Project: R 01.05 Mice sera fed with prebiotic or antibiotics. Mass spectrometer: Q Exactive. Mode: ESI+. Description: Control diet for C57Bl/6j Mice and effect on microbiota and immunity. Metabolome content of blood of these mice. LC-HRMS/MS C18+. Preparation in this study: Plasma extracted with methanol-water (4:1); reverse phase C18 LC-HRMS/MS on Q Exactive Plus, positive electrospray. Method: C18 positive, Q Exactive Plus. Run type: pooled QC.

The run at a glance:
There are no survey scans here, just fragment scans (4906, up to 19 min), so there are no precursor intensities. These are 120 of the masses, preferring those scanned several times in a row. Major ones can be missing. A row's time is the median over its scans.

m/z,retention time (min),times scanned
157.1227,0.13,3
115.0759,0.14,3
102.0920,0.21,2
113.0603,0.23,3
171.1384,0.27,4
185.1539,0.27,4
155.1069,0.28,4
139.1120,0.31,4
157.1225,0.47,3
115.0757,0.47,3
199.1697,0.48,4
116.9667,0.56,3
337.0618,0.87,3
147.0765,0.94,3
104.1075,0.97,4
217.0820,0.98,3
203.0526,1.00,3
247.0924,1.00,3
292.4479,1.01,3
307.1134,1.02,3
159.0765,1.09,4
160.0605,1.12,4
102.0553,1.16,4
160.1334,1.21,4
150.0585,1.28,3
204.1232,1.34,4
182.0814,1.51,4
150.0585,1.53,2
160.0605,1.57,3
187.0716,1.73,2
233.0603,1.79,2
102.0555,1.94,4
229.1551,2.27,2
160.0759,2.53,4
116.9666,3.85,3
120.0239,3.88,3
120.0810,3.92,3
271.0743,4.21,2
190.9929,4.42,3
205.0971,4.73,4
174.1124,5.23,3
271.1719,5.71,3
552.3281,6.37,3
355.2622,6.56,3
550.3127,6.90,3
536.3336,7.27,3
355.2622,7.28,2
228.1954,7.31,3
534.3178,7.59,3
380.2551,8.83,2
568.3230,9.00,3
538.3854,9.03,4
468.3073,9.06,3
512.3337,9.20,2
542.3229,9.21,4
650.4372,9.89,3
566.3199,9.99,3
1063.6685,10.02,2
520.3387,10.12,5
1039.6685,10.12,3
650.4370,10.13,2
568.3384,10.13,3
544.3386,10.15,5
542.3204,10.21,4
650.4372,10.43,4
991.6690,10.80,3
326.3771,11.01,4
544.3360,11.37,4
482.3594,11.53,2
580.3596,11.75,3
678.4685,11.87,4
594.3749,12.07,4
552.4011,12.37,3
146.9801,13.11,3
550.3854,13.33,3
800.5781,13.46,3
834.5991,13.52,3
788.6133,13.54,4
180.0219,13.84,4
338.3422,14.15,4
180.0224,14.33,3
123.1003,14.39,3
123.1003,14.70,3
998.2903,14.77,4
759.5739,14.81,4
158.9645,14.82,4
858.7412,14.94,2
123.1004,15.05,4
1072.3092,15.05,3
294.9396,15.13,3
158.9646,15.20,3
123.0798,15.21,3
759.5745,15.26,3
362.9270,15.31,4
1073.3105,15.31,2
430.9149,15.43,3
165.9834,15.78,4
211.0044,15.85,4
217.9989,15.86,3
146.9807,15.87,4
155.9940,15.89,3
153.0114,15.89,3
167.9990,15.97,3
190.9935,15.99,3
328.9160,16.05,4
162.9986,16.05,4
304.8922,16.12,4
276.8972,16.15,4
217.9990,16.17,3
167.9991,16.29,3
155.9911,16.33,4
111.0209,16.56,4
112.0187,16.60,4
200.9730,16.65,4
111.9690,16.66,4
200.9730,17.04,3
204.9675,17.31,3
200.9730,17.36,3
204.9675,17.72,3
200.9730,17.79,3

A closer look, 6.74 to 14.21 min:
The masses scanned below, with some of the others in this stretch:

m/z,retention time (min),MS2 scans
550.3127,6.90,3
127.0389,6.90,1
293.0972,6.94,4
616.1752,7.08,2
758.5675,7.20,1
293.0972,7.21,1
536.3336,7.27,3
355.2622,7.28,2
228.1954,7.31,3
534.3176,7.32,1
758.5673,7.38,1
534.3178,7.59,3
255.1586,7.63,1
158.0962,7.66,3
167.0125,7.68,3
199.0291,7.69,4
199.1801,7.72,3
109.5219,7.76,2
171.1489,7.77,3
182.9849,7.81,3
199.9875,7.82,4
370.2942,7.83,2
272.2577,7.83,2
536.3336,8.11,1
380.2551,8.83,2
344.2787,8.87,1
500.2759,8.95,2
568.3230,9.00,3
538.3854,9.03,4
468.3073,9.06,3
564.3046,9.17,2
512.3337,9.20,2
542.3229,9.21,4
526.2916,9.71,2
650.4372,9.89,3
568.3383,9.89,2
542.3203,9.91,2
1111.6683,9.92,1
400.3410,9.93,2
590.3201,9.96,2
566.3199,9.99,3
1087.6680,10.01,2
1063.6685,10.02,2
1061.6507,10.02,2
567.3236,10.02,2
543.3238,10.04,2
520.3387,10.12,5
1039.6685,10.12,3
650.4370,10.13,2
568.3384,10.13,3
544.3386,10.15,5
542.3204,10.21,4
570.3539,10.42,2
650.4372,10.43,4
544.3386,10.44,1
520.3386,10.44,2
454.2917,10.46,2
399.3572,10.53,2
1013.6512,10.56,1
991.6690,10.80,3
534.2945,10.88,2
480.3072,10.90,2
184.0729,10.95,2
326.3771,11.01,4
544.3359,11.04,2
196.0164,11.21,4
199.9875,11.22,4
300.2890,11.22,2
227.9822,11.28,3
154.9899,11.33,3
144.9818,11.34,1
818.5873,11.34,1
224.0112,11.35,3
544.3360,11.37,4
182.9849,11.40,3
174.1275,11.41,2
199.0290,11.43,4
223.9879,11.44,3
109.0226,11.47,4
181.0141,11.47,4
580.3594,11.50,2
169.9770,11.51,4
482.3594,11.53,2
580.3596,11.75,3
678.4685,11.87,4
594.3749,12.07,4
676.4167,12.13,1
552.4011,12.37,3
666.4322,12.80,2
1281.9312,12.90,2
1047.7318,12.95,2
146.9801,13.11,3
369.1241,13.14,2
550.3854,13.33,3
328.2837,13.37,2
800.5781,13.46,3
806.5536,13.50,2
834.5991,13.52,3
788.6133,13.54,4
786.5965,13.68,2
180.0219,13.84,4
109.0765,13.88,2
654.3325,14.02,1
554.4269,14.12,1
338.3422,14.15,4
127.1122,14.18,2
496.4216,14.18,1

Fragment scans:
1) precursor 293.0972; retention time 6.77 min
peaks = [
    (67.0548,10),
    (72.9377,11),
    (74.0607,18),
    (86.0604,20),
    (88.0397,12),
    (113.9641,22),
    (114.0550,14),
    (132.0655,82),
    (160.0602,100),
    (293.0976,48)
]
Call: EDTA, O=C(O)CN(CCN(CC(=O)O)CC(=O)O)CC(=O)O; C10H16N2O8, [M+H]+. No standard was run. Estimated probability 0.91. Likely class: Carboxylic acids and derivatives.
Peak assignments:
m/z 293.0976 C10H17N2O8+ precursor
m/z 160.0602 C6H10NO4+
m/z 132.0655 C5H10NO3+
m/z 114.0550 C5H8NO2+
m/z 88.0397 C3H6NO2+
m/z 86.0604 C4H8NO+
m/z 74.0607 C3H8NO+
m/z 67.0548 C5H7+
Structure candidates for C10H16N2O8 [M+H]+, most likely first:
EDTA, O=C(O)CN(CCN(CC(=O)O)CC(=O)O)CC(=O)O, p=91%
not listed, p=9%

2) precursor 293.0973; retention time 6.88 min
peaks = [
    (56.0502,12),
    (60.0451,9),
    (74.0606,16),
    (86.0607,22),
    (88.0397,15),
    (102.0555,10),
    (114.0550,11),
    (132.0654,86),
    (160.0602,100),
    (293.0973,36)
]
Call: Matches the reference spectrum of EDTA. Formula C10H16N2O8, ion [M+H]+, structure O=C(O)CN(CCN(CC(=O)O)CC(=O)O)CC(=O)O. (Organic acids and derivatives > Carboxylic acids and derivatives).
Peak assignments:
m/z 293.0973 C10H17N2O8+ precursor
m/z 160.0602 C6H10NO4+
m/z 132.0654 C5H10NO3+
m/z 114.0550 C5H8NO2+
m/z 102.0555 C4H8NO2+
m/z 88.0397 C3H6NO2+
m/z 86.0607 C4H8NO+
m/z 74.0606 C3H8NO+
m/z 60.0451 C2H6NO+
m/z 56.0502 C3H6N+

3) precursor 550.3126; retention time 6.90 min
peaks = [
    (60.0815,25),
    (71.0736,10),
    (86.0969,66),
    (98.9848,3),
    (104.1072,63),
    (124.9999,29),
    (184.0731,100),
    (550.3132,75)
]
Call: Composition C26H49NO9P+; not identified further. Estimated probability 0.93. Likely class: Glycerophospholipids.
Peak assignments:
m/z 550.3132 C26H49NO9P+ precursor
m/z 184.0731 C5H15NO4P+
m/z 124.9999 C2H6O4P+
m/z 104.1072 C5H14NO+
m/z 86.0969 C5H12N+
m/z 60.0815 C3H10N+

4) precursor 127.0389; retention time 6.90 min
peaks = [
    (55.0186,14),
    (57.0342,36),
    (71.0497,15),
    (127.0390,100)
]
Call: Composition C6H7O3+; not identified further. Estimated probability 1.00. Likely class: Pyrans.
Peak assignments:
m/z 127.0390 C6H7O3+ precursor
m/z 71.0497 C4H7O+ loss of C2O2
m/z 57.0342 C3H5O+ loss of C3H2O2
m/z 55.0186 C3H3O+ loss of C3H4O2

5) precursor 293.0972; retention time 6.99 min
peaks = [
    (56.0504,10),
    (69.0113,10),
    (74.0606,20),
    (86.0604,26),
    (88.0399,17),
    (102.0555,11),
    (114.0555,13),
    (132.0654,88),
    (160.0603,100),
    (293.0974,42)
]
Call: C10H16N2O8, seen as [M+H]+. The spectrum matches EDTA, O=C(O)CN(CCN(CC(=O)O)CC(=O)O)CC(=O)O (MSI level 2). Belongs to Organic acids and derivatives / Carboxylic acids and derivatives.
Peak assignments:
m/z 293.0974 C10H17N2O8+ precursor
m/z 160.0603 C6H10NO4+
m/z 132.0654 C5H10NO3+
m/z 114.0555 C5H8NO2+
m/z 102.0555 C4H8NO2+
m/z 88.0399 C3H6NO2+
m/z 86.0604 C4H8NO+
m/z 74.0606 C3H8NO+
m/z 56.0504 C3H6N+

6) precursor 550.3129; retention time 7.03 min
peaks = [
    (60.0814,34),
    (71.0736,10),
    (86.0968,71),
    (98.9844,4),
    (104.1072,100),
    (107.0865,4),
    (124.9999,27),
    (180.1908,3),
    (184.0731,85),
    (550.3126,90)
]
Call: Composition C26H49NO9P+; not identified further. Estimated probability 0.93. Likely class: Glycerophospholipids.
Peak assignments:
m/z 550.3126 C26H49NO9P+ precursor
m/z 184.0731 C5H15NO4P+
m/z 124.9999 C2H6O4P+
m/z 104.1072 C5H14NO+
m/z 98.9844 H4O4P+
m/z 86.0968 C5H12N+
m/z 60.0814 C3H10N+

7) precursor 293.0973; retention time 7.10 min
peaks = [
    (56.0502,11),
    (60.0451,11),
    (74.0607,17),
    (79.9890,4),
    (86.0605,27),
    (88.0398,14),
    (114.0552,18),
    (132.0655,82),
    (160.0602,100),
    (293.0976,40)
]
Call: [M+H]+, C10H16N2O8, O=C(O)CN(CCN(CC(=O)O)CC(=O)O)CC(=O)O, EDTA [level 2] Isomers are not excluded. Compound class: Organic acids and derivatives > Carboxylic acids and derivatives.
Peak assignments:
m/z 293.0976 C10H17N2O8+ precursor
m/z 160.0602 C6H10NO4+
m/z 132.0655 C5H10NO3+
m/z 114.0552 C5H8NO2+
m/z 88.0398 C3H6NO2+
m/z 86.0605 C4H8NO+
m/z 74.0607 C3H8NO+
m/z 60.0451 C2H6NO+
m/z 56.0502 C3H6N+

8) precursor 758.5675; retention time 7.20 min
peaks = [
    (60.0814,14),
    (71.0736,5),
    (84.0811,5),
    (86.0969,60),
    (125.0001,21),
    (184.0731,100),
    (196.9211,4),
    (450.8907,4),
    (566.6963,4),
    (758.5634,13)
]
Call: [M+H]+ of PC 34:2, C42H80NO8P (rule-based lipid annotation). Sum composition; the individual chains are not resolved.
Peak assignments:
m/z 758.5634 C42H81NO8P+ precursor
m/z 184.0731 C5H15NO4P+
m/z 125.0001 C2H6O4P+
m/z 86.0969 C5H12N+
m/z 84.0811 C5H10N+
m/z 60.0814 C3H10N+

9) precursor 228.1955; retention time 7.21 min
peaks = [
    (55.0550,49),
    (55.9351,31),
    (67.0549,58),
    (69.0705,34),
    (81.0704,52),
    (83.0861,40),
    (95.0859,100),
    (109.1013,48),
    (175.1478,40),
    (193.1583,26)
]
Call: Composition C13H26NO2+; not identified further. Estimated probability 1.00.
Peak assignments:
m/z 193.1583 C13H21O+ loss of H2O + NH3
m/z 175.1478 C13H19+ loss of 2 H2O + NH3
m/z 109.1013 C8H13+
m/z 95.0859 C7H11+
m/z 83.0861 C6H11+
m/z 81.0704 C6H9+
m/z 69.0705 C5H9+
m/z 67.0549 C5H7+
m/z 55.0550 C4H7+

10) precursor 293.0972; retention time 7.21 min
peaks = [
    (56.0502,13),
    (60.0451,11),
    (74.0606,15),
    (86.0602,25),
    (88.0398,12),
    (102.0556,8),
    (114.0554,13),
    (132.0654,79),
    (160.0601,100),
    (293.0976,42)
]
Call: [M+H]+ of EDTA (C10H16N2O8); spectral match. O=C(O)CN(CCN(CC(=O)O)CC(=O)O)CC(=O)O. (Carboxylic acids and derivatives).
Peak assignments:
m/z 293.0976 C10H17N2O8+ precursor
m/z 160.0601 C6H10NO4+
m/z 132.0654 C5H10NO3+
m/z 114.0554 C5H8NO2+
m/z 102.0556 C4H8NO2+
m/z 88.0398 C3H6NO2+
m/z 86.0602 C4H8NO+
m/z 74.0606 C3H8NO+
m/z 60.0451 C2H6NO+
m/z 56.0502 C3H6N+

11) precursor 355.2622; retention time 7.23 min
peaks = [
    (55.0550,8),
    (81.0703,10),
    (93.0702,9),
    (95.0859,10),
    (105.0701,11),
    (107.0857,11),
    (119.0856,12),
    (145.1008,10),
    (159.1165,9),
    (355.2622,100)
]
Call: Composition C24H35O2+; not identified further. Estimated probability 1.00. Likely class: Steroids and steroid derivatives. May be an in-source fragment.
Peak assignments:
m/z 355.2622 C24H35O2+ precursor
m/z 159.1165 C12H15+
m/z 145.1008 C11H13+
m/z 119.0856 C9H11+
m/z 107.0857 C8H11+
m/z 105.0701 C8H9+
m/z 95.0859 C7H11+
m/z 93.0702 C7H9+
m/z 81.0703 C6H9+
m/z 55.0550 C4H7+

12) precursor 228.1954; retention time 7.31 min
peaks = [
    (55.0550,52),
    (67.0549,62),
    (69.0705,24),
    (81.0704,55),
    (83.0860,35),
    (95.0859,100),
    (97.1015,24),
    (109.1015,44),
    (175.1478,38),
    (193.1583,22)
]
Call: Composition C13H26NO2+; not identified further. Estimated probability 1.00.
Peak assignments:
m/z 193.1583 C13H21O+ loss of H2O + NH3
m/z 175.1478 C13H19+ loss of 2 H2O + NH3
m/z 109.1015 C8H13+
m/z 97.1015 C7H13+
m/z 95.0859 C7H11+
m/z 83.0860 C6H11+
m/z 81.0704 C6H9+
m/z 69.0705 C5H9+
m/z 67.0549 C5H7+
m/z 55.0550 C4H7+

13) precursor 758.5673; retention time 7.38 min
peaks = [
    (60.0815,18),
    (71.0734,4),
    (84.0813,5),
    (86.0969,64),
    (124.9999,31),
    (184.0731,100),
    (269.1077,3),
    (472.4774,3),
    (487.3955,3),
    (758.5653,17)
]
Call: phosphatidylcholine; PC 34:2; C42H80NO8P; [M+H]+. Only the total of carbons and double bonds is known.
Peak assignments:
m/z 758.5653 C42H81NO8P+ precursor
m/z 184.0731 C5H15NO4P+
m/z 124.9999 C2H6O4P+
m/z 86.0969 C5H12N+
m/z 84.0813 C5H10N+
m/z 60.0815 C3H10N+

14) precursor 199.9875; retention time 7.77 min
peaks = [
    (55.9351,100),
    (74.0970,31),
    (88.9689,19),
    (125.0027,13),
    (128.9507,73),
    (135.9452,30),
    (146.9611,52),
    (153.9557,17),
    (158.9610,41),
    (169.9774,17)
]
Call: Reads as inorganic or metal-containing ion. Estimated probability 0.80.

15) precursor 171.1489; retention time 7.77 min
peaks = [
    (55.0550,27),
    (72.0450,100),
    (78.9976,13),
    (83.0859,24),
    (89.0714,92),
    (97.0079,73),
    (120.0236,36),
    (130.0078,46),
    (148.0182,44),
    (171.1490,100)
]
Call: Ion C9H19N2O+, likely [M+H]+ of C9H18N2O; structure open. Estimated probability 0.79.
Peak assignments:
m/z 171.1490 C9H19N2O+ precursor
m/z 89.0714 C3H9N2O+ loss of C6H10
m/z 83.0859 C6H11+ loss of C3H8N2O
m/z 72.0450 C3H6NO+ loss of C6H13N
m/z 55.0550 C4H7+
Structure candidates for C9H18N2O [M+H]+, most likely first:
3-Cyclohexyl-1,1-dimethylurea, CN(C)C(=O)NC1CCCCC1, p=43%
not listed, p=57%

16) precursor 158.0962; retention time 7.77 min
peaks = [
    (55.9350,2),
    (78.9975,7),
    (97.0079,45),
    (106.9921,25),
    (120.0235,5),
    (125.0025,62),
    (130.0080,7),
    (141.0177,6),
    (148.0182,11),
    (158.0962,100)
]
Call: Tentative composition C11H12N+. May be an in-source fragment. Some main peaks are unassigned, so the spectrum may be mixed.

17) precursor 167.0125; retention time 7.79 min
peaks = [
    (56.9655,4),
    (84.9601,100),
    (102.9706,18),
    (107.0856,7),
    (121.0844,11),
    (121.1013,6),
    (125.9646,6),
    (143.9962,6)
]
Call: Reads as inorganic or metal-containing ion. Estimated probability 0.80.

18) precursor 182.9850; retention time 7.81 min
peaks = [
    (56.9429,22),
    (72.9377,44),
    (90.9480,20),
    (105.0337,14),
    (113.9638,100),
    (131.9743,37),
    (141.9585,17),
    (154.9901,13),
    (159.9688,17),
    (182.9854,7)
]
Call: Reads as inorganic or metal-containing ion. Estimated probability 0.80.

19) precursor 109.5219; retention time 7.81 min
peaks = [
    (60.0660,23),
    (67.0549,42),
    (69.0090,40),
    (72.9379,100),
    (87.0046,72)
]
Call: Reads as inorganic or metal-containing ion. This scan alone may not settle the call. Estimated probability 0.78.

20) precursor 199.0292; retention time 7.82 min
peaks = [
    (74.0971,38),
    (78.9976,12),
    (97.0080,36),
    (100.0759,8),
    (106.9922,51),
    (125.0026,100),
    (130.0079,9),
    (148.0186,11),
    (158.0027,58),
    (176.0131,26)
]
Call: Unassigned.

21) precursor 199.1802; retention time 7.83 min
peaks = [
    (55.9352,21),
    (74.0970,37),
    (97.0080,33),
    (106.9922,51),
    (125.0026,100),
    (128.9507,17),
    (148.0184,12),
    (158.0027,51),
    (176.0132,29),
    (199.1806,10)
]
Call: Tentative composition C11H23N2O+. This scan alone may not settle the call. Some main peaks are unassigned, so the spectrum may be mixed.

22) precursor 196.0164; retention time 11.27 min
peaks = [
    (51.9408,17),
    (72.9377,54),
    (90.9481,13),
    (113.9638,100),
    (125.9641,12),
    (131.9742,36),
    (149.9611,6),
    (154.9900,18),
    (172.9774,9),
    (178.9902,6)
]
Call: Reads as inorganic or metal-containing ion. Estimated probability 0.80.

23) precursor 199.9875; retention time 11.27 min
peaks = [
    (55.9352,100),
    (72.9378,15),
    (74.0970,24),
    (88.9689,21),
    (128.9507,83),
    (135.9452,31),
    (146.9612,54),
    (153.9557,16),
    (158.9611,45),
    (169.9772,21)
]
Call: Reads as inorganic or metal-containing ion. Estimated probability 0.80.

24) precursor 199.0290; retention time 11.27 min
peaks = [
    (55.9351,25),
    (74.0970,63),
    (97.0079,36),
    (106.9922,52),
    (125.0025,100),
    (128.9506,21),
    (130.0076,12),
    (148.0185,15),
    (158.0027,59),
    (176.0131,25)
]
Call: Not annotated.

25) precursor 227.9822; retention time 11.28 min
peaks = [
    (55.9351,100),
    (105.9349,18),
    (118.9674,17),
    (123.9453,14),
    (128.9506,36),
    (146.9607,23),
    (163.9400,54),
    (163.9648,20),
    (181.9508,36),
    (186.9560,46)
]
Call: Reads as inorganic or metal-containing ion. Estimated probability 0.80.

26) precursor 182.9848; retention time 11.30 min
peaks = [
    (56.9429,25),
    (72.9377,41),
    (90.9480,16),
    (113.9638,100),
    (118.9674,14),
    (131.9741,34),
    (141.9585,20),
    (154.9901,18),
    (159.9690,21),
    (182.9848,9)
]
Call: Reads as inorganic or metal-containing ion. Estimated probability 0.80.

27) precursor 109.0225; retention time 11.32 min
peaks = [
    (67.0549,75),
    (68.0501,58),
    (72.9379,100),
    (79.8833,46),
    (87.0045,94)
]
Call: Reads as inorganic or metal-containing ion. This scan alone may not settle the call. Estimated probability 0.77.

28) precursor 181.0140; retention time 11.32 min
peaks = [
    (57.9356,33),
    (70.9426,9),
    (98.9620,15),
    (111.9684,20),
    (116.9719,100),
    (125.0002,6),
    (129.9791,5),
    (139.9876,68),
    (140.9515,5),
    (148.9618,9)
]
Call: Reads as inorganic or metal-containing ion. Estimated probability 0.80.

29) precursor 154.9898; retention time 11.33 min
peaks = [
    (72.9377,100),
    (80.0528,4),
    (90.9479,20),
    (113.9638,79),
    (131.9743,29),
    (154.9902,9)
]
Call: Reads as inorganic or metal-containing ion. Estimated probability 0.80.

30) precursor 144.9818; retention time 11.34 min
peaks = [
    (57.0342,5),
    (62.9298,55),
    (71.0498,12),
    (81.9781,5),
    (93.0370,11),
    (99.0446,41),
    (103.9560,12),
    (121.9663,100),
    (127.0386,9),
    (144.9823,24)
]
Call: Reads as inorganic or metal-containing ion. This scan alone may not settle the call. Estimated probability 0.78.

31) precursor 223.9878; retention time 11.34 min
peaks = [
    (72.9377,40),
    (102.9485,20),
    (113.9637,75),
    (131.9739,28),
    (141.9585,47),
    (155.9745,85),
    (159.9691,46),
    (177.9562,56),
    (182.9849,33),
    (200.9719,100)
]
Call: Reads as inorganic or metal-containing ion. Estimated probability 0.80.

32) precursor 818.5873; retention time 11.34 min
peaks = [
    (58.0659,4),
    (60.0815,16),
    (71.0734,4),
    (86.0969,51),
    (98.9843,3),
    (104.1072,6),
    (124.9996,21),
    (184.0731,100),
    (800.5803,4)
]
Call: Tentatively the lipid PC 36:2;O2 (C44H84NO10P, [M+H]+). Estimated probability 0.68.
Peak assignments:
m/z 184.0731 C5H15NO4P+
m/z 124.9996 C2H6O4P+
m/z 104.1072 C5H14NO+
m/z 86.0969 C5H12N+
m/z 60.0815 C3H10N+

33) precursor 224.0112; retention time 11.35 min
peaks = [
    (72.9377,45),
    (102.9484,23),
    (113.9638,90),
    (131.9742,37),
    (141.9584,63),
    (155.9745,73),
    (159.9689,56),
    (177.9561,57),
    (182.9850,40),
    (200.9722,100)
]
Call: Reads as inorganic or metal-containing ion. Estimated probability 0.80.

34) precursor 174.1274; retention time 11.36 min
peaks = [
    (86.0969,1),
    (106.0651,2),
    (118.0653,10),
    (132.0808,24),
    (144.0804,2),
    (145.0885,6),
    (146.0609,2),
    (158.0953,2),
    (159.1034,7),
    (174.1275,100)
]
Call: [M+H]+ of C12H15N, probably 2,2,4-Trimethyl-1,2-dihydroquinoline, CC1=CC(C)(C)Nc2ccccc21. Estimated probability 0.86. Likely class: Quinolines and derivatives.
Peak assignments:
m/z 174.1275 C12H16N+ precursor
m/z 145.0885 C10H11N+•
m/z 144.0804 C10H10N+ loss of C2H6
m/z 132.0808 C9H10N+ loss of C3H6
m/z 118.0653 C8H8N+ loss of C4H8
m/z 106.0651 C7H8N+ loss of C5H8
m/z 86.0969 C5H12N+ loss of C7H4
Structure candidates for C12H15N [M+H]+, most likely first:
2,2,4-Trimethyl-1,2-dihydroquinoline, CC1=CC(C)(C)Nc2ccccc21, p=86%
not listed, p=14%

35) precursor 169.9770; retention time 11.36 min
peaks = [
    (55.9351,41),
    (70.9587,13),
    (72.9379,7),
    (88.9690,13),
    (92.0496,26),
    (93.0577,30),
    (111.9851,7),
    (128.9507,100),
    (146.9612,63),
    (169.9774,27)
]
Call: Reads as inorganic or metal-containing ion. Estimated probability 0.80.

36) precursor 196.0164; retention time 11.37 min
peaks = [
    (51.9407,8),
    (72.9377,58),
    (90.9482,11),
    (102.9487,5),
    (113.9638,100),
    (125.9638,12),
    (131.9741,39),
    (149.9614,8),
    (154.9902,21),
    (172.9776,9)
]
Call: Reads as inorganic or metal-containing ion. Estimated probability 0.80.

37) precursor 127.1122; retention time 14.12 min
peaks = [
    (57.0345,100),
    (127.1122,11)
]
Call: Tentative composition C8H15O+. This scan alone may not settle the call. Estimated probability 0.86.
Peak assignments:
m/z 127.1122 C8H15O+ precursor
m/z 57.0345 C3H5O+ loss of C5H10
Structure candidates for C8H14O [M+H]+, most likely first:
2-ethyl-2-hexenal, CCCC=C(C=O)CC, p=21%
2-methyl-3-prop-1-ynoxybutane, CC#COC(C)C(C)C, p=3%
not listed, p=76%

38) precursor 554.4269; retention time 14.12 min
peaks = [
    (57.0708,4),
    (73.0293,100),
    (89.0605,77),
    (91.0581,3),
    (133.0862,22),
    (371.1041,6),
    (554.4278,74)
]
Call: Tentative composition C28H60NO9+. Estimated probability 0.53.
Peak assignments:
m/z 554.4278 C28H60NO9+ precursor
m/z 133.0862 C6H13O3+
m/z 89.0605 C4H9O2+
m/z 73.0293 C3H5O2+
m/z 57.0708 C4H9+

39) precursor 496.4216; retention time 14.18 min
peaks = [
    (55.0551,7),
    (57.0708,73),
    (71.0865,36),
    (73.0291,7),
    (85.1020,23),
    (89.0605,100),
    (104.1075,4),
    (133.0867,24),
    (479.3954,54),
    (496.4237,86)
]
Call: [M+NH4]+ of C26H54O7; a weak lead is 3,6,9,12,15,18-Hexaoxadotriacontan-1-ol, CCCCCCCCCCCCCCOCCOCCOCCOCCOCCOCCO or something close to it. Estimated probability 0.57. Likely class: Organooxygen compounds.
Peak assignments:
m/z 496.4237 C26H58NO7+ precursor
m/z 479.3954 C26H55O7+ loss of NH3
m/z 85.1020 C6H13+
m/z 73.0291 C3H5O2+
m/z 71.0865 C5H11+
m/z 57.0708 C4H9+
m/z 55.0551 C4H7+

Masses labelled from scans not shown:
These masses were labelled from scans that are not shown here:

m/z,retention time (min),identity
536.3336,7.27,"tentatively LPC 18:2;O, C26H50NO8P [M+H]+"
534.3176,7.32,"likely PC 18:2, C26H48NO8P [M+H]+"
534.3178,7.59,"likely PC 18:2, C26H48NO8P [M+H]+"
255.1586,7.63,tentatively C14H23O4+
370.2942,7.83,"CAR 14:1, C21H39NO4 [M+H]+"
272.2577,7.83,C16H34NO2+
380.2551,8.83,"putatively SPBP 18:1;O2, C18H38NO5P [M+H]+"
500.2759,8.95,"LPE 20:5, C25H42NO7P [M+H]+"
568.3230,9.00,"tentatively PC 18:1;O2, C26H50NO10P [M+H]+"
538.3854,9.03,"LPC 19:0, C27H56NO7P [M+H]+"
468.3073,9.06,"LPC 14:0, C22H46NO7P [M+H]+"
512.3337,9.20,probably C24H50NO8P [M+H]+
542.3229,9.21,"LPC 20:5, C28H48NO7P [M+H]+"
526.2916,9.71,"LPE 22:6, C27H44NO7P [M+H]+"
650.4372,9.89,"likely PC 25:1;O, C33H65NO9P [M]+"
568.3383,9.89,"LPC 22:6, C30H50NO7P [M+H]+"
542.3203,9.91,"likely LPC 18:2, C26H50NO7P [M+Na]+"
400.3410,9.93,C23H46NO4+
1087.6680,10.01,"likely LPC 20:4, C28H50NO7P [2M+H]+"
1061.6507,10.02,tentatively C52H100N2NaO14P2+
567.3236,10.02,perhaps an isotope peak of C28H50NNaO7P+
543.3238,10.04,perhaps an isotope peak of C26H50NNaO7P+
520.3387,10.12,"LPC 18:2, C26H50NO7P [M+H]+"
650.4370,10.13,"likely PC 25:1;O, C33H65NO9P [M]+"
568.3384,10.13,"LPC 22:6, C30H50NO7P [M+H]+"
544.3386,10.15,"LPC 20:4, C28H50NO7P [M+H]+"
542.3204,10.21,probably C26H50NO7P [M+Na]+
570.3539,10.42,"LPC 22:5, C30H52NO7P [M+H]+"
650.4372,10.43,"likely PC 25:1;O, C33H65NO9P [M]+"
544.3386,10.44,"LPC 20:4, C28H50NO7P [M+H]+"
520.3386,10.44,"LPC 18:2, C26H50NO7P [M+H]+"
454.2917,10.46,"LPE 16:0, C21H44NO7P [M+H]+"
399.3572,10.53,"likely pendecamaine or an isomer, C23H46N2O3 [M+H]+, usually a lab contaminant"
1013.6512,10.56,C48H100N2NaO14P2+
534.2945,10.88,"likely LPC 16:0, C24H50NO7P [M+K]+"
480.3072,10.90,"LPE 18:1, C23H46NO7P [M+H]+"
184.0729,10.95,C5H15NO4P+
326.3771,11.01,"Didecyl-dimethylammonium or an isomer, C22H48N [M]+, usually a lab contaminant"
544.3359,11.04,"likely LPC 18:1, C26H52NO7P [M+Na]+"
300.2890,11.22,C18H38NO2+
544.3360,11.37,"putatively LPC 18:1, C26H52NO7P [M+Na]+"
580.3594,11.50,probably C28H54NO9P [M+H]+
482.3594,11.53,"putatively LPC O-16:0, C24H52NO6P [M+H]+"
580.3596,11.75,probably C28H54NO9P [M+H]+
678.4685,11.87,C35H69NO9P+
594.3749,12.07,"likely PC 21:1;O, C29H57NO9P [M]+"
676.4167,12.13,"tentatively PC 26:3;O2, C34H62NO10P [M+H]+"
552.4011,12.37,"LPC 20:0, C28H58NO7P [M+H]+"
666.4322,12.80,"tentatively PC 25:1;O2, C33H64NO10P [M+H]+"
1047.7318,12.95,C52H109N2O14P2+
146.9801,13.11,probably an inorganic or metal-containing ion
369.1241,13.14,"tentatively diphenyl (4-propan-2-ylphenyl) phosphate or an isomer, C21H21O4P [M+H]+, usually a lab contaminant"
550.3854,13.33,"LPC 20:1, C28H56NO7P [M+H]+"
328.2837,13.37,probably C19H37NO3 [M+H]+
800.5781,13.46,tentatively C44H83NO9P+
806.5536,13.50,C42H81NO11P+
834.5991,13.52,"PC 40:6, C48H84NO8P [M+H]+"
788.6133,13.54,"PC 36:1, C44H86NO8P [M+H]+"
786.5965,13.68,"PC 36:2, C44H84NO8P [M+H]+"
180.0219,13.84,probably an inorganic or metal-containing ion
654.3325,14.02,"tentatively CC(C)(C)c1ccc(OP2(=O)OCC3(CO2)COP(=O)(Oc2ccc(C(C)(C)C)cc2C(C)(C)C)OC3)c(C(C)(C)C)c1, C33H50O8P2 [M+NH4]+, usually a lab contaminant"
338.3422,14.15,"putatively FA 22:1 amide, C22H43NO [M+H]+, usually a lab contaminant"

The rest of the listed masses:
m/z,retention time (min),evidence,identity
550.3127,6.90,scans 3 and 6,C26H49NO9P+
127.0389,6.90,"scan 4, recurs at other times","C6H7O3+ (perhaps background, or a peak's tail)"
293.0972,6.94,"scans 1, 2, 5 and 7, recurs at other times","EDTA, C10H16N2O8 [M+H]+, usually a lab contaminant (perhaps background, or a peak's tail)"
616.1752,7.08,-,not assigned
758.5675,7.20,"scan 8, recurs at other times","PC 34:2, C42H80NO8P [M+H]+ (perhaps background, or a peak's tail)"
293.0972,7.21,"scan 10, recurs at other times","putatively EDTA, C10H16N2O8 [M+H]+, usually a lab contaminant (perhaps background, or a peak's tail)"
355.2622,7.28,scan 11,C24H35O2+
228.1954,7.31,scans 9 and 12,C13H26NO2+
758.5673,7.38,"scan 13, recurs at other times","PC 34:2, C42H80NO8P [M+H]+ (perhaps background, or a peak's tail)"
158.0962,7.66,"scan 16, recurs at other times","tentatively C11H12N+ (the spectrum may be mixed) (perhaps background, or a peak's tail)"
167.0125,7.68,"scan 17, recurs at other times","probably an inorganic or metal-containing ion (perhaps background, or a peak's tail)"
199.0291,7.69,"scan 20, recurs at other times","not assigned (perhaps background, or a peak's tail)"
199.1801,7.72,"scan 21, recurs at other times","tentatively C11H23N2O+ (the spectrum may be mixed) (perhaps background, or a peak's tail)"
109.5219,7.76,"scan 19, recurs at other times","probably an inorganic or metal-containing ion (perhaps background, or a peak's tail)"
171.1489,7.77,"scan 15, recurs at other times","probably C9H18N2O [M+H]+ (perhaps background, or a peak's tail)"
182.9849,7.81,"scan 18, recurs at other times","probably an inorganic or metal-containing ion (perhaps background, or a peak's tail)"
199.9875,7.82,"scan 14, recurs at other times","probably an inorganic or metal-containing ion (perhaps background, or a peak's tail)"
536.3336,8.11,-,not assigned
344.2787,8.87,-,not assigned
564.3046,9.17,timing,probably [M+Na]+ of the molecule that gives 542.3229 (LPC 20:5)
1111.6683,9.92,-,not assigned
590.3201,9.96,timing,probably [M+Na]+ of the molecule that gives 568.3383 (LPC 22:6)
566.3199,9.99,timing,probably [M+Na]+ of the molecule that gives 1087.6680 (likely LPC 20:4)
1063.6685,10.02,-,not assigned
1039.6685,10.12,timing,probably [2M+H]+ of the molecule that gives 520.3387 (LPC 18:2)
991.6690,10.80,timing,probably [2M+H]+ of the molecule that gives 534.2945 (likely LPC 16:0)
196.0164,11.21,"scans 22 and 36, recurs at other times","probably an inorganic or metal-containing ion (perhaps background, or a peak's tail)"
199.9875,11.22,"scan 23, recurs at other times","probably an inorganic or metal-containing ion (perhaps background, or a peak's tail)"
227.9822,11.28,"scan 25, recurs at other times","probably an inorganic or metal-containing ion (perhaps background, or a peak's tail)"
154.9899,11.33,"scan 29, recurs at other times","probably an inorganic or metal-containing ion (perhaps background, or a peak's tail)"
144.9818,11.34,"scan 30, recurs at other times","probably an inorganic or metal-containing ion (perhaps background, or a peak's tail)"
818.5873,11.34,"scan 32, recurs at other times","tentatively PC 36:2;O2, C44H84NO10P [M+H]+ (perhaps background, or a peak's tail)"
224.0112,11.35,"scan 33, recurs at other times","probably an inorganic or metal-containing ion (perhaps background, or a peak's tail)"
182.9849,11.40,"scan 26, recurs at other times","probably an inorganic or metal-containing ion (perhaps background, or a peak's tail)"
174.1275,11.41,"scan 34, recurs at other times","likely 2,2,4-Trimethyl-1,2-dihydroquinoline, C12H15N [M+H]+, usually a lab contaminant (perhaps background, or a peak's tail)"
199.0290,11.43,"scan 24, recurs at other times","not assigned (perhaps background, or a peak's tail)"
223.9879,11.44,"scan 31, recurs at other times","probably an inorganic or metal-containing ion (perhaps background, or a peak's tail)"
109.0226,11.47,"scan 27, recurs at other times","probably an inorganic or metal-containing ion (perhaps background, or a peak's tail)"
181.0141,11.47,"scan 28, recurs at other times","probably an inorganic or metal-containing ion (perhaps background, or a peak's tail)"
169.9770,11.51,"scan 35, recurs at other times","probably an inorganic or metal-containing ion (perhaps background, or a peak's tail)"
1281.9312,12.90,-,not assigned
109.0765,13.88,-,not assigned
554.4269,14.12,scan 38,tentatively C28H60NO9+
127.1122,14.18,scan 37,tentatively C8H15O+
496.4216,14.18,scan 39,"tentatively 3,6,9,12,15,18-Hexaoxadotriacontan-1-ol or an isomer, C26H54O7 [M+NH4]+, usually a lab contaminant"

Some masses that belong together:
- At 9.21 min, 2 masses probably come from one molecule, LPC 20:5 (C28H48NO7P): 542.3229 [M+H]+ and 564.3046 [M+Na]+.
- At 9.89 min, 2 masses probably come from one molecule, LPC 22:6 (C30H50NO7P): 568.3383 [M+H]+ and 590.3201 [M+Na]+.
- At 10.01 min, 2 masses probably come from one molecule, likely LPC 20:4 (C28H50NO7P): 1087.6680 [2M+H]+ and 566.3199 [M+Na]+.
- At 10.12 min, 2 masses probably come from one molecule, LPC 18:2 (C26H50NO7P): 520.3387 [M+H]+ and 1039.6685 [2M+H]+.
- At 10.88 min, 2 masses probably come from one molecule, likely LPC 16:0 (C24H50NO7P): 534.2945 [M+K]+ and 991.6690 [2M+H]+.